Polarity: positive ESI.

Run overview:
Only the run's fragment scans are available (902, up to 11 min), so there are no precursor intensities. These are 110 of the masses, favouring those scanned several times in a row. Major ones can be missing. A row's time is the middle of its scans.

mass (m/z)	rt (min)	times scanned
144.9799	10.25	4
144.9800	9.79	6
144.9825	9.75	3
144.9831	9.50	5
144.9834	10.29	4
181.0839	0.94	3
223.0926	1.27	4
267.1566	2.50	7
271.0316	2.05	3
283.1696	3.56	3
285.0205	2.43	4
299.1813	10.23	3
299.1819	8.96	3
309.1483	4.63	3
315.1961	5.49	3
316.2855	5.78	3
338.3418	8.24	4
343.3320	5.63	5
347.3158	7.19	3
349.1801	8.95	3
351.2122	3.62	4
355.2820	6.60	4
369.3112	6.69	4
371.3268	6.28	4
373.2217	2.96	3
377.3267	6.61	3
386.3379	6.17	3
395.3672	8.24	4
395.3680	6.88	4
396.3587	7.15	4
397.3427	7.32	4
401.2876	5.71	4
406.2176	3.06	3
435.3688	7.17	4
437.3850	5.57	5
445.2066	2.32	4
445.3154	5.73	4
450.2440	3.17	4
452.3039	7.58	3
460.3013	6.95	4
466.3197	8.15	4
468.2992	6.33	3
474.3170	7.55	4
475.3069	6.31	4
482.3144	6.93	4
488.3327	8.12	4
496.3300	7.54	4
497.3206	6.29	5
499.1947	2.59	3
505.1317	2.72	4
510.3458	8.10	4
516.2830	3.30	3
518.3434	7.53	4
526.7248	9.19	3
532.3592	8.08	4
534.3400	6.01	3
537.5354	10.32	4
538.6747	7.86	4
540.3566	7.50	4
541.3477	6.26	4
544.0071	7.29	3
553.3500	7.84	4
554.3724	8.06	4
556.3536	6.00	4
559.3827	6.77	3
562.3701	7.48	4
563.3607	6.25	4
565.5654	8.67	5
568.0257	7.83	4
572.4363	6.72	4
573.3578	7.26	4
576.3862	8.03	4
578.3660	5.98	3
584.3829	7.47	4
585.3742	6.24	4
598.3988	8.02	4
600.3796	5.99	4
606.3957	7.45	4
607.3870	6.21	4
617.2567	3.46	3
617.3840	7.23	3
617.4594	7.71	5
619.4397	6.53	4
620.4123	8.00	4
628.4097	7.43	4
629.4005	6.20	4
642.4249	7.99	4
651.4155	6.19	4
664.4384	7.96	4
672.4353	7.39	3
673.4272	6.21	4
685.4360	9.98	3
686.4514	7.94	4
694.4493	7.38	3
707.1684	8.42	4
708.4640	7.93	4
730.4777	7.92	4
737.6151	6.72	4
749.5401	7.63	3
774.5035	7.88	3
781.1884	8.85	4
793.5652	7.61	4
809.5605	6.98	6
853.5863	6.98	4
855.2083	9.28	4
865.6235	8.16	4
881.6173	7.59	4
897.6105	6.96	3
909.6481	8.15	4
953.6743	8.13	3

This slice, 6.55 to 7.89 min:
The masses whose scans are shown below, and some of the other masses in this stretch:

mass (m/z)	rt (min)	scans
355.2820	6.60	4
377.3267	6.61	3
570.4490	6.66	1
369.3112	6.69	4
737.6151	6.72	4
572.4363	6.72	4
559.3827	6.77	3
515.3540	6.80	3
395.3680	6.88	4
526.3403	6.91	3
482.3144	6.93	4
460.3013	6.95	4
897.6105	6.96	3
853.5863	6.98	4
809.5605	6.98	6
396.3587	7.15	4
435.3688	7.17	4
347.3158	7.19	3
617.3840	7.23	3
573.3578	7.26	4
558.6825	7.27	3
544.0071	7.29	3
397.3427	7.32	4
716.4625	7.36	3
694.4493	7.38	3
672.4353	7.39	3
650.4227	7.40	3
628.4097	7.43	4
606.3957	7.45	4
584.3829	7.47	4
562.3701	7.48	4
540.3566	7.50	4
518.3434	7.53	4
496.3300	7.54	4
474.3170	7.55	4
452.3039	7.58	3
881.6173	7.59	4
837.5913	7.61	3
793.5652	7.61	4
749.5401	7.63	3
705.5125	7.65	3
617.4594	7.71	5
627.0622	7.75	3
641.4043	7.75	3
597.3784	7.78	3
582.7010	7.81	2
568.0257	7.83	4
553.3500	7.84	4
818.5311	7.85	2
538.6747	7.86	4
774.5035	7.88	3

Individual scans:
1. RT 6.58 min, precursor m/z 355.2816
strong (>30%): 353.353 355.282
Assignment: The ion is C19H40NaO4+. This ion alone may not settle the call.

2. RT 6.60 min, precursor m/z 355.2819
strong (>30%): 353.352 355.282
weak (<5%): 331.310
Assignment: The ion is C19H40NaO4+. This ion alone may not settle the call.

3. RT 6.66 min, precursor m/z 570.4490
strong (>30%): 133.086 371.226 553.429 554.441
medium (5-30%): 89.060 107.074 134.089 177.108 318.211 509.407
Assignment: Low-mass fragments fit 133.086 C6H13O3+, 89.060 C4H9O2+. Possible markers: 133.086 (polyethylene glycol unit), 89.060 (polyethylene glycol unit).

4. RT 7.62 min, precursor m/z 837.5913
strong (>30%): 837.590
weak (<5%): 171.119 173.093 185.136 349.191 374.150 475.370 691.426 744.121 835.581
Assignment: Best ion formula, uncertain: C42H86NaO14+. This ion alone may not settle the call.

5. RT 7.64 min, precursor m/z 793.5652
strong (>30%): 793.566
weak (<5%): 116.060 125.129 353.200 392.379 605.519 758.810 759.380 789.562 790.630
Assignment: Best ion formula, uncertain: C40H82NaO13+. This ion alone may not settle the call.

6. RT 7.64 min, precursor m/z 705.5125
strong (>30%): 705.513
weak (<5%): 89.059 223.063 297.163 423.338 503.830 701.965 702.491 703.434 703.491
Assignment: Best ion formula, uncertain: C36H74NaO11+. This ion alone may not settle the call.

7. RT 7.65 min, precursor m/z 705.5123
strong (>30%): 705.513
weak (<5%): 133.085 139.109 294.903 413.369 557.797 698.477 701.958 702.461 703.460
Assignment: Best ion formula, uncertain: C36H74NaO11+. This ion alone may not settle the call.

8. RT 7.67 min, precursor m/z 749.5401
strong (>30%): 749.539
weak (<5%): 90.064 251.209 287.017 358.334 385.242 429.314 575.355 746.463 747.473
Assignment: Best ion formula, uncertain: C38H78NaO12+. This ion alone may not settle the call.

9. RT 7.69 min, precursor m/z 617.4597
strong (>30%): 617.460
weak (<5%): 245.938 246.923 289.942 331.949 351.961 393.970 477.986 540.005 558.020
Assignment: Best ion formula, uncertain: C32H66NaO9+. This ion alone may not settle the call.

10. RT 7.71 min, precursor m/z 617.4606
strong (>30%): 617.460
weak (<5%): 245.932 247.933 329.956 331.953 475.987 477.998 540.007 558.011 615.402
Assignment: Best ion formula, uncertain: C32H66NaO9+. This ion alone may not settle the call.

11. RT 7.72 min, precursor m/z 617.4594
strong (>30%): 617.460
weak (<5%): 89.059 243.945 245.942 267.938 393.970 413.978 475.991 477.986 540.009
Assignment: Best ion formula, uncertain: C32H66NaO9+. This ion alone may not settle the call.

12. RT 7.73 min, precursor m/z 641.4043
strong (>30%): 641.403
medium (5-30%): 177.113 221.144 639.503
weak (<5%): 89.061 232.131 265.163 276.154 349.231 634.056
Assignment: Best ion formula, uncertain: C36H58NaO8+. This scan alone may not settle the call.

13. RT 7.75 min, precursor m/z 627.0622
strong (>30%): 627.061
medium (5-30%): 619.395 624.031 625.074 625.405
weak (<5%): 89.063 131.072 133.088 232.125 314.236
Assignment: Unassigned.

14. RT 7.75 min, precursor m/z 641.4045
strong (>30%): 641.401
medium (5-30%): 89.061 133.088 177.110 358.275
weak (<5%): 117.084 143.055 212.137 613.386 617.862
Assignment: Best ion formula, uncertain: C36H58NaO8+. This scan alone may not settle the call.

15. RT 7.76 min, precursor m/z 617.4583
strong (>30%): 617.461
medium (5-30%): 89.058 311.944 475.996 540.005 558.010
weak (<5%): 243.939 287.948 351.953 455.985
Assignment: Best ion formula, uncertain: C32H66NaO9+. This ion alone may not settle the call.

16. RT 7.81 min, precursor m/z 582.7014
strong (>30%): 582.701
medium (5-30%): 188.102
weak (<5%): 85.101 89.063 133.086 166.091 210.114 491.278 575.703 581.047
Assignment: Low-mass fragments fit 133.086 C6H13O3+, 85.101 C6H13+. Possible markers: 133.086 (polyethylene glycol unit).

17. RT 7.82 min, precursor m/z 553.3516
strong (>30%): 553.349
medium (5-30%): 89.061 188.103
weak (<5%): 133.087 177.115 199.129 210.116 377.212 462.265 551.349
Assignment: Best ion formula, uncertain: C32H50NaO6+. This scan alone may not settle the call.

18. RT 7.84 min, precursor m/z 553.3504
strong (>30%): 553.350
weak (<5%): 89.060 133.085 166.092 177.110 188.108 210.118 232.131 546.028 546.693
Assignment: Best ion formula, uncertain: C32H50NaO6+. This scan alone may not settle the call.

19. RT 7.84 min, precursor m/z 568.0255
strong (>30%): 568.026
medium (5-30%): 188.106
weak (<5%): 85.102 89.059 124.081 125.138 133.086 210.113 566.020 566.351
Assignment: Low-mass fragments fit 133.086 C6H13O3+, 89.059 C4H9O2+. Possible markers: 133.086 (polyethylene glycol unit), 89.059 (polyethylene glycol unit).

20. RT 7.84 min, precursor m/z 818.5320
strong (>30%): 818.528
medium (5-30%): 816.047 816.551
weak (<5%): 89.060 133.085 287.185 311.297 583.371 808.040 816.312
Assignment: Best ion formula, uncertain: C46H77NO9P+. This scan alone may not settle the call.

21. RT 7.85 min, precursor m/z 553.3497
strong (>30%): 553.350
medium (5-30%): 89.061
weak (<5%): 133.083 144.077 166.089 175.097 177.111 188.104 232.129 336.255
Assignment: Best ion formula, uncertain: C32H50NaO6+. This scan alone may not settle the call.

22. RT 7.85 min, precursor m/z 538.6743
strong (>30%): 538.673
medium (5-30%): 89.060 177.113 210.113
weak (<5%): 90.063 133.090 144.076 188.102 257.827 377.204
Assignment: Low-mass fragments fit 144.076 C5H10N3O2+, 89.060 C4H9O2+. Possible markers: 89.060 (polyethylene glycol unit).

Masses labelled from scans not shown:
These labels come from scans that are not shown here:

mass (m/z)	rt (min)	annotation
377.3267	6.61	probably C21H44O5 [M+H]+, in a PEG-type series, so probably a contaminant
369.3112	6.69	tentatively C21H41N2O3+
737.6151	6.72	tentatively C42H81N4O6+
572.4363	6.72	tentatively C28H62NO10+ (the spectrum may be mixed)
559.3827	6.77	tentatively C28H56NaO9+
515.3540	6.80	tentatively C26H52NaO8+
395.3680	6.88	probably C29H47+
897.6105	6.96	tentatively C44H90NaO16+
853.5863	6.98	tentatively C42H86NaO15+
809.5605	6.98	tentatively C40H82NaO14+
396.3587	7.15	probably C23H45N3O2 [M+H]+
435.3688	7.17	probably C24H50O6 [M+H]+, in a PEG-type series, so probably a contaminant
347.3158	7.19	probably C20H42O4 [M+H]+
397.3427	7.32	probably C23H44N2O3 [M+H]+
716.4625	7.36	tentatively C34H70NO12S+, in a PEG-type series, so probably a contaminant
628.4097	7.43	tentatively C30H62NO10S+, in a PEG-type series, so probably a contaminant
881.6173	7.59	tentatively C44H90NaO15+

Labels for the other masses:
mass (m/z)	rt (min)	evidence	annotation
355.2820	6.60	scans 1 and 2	probably C19H40NaO4+
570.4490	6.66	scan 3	unknown
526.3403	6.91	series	probably an ethoxylated polymer, one of a series 44.026 Da apart in neutral mass
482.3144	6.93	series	probably an ethoxylated polymer, one of a series 44.026 Da apart in neutral mass
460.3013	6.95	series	probably an ethoxylated polymer, one of a series 44.026 Da apart in neutral mass
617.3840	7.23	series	probably an ethoxylated polymer, one of a series 44.026 Da apart in neutral mass
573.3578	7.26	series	probably an ethoxylated polymer, one of a series 44.026 Da apart in neutral mass
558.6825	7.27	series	probably an ethoxylated polymer, one of a series 44.026 Da apart in neutral mass
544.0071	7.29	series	probably an ethoxylated polymer, one of a series 44.026 Da apart in neutral mass
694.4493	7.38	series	probably an ethoxylated polymer, one of a series 44.026 Da apart in neutral mass
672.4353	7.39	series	probably an ethoxylated polymer, one of a series 44.026 Da apart in neutral mass
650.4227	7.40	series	probably an ethoxylated polymer, one of a series 44.026 Da apart in neutral mass
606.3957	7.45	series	probably an ethoxylated polymer, one of a series 44.026 Da apart in neutral mass
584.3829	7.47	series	probably an ethoxylated polymer, one of a series 44.026 Da apart in neutral mass
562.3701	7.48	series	probably an ethoxylated polymer, one of a series 44.026 Da apart in neutral mass
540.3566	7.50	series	probably an ethoxylated polymer, one of a series 44.026 Da apart in neutral mass
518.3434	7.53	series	probably an ethoxylated polymer, one of a series 44.026 Da apart in neutral mass
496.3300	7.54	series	probably an ethoxylated polymer, one of a series 44.026 Da apart in neutral mass
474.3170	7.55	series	probably an ethoxylated polymer, one of a series 44.026 Da apart in neutral mass
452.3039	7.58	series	probably an ethoxylated polymer, one of a series 44.026 Da apart in neutral mass
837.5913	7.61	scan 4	tentatively C42H86NaO14+
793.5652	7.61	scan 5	tentatively C40H82NaO13+
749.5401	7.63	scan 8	tentatively C38H78NaO12+
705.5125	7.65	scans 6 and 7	tentatively C36H74NaO11+
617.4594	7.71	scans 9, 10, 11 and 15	tentatively C32H66NaO9+
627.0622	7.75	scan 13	unknown
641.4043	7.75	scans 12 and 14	tentatively C36H58NaO8+, in a PEG-type series, so probably a contaminant
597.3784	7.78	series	probably an ethoxylated polymer, one of a series 44.026 Da apart in neutral mass
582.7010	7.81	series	probably an ethoxylated polymer, one of a series 44.026 Da apart in neutral mass
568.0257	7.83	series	probably an ethoxylated polymer, one of a series 44.026 Da apart in neutral mass
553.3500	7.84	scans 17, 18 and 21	tentatively C32H50NaO6+, in a PEG-type series, so probably a contaminant
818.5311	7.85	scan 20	tentatively C46H77NO9P+, in a PEG-type series, so probably a contaminant
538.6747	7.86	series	probably an ethoxylated polymer, one of a series 44.026 Da apart in neutral mass
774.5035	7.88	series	probably an ethoxylated polymer, one of a series 44.026 Da apart in neutral mass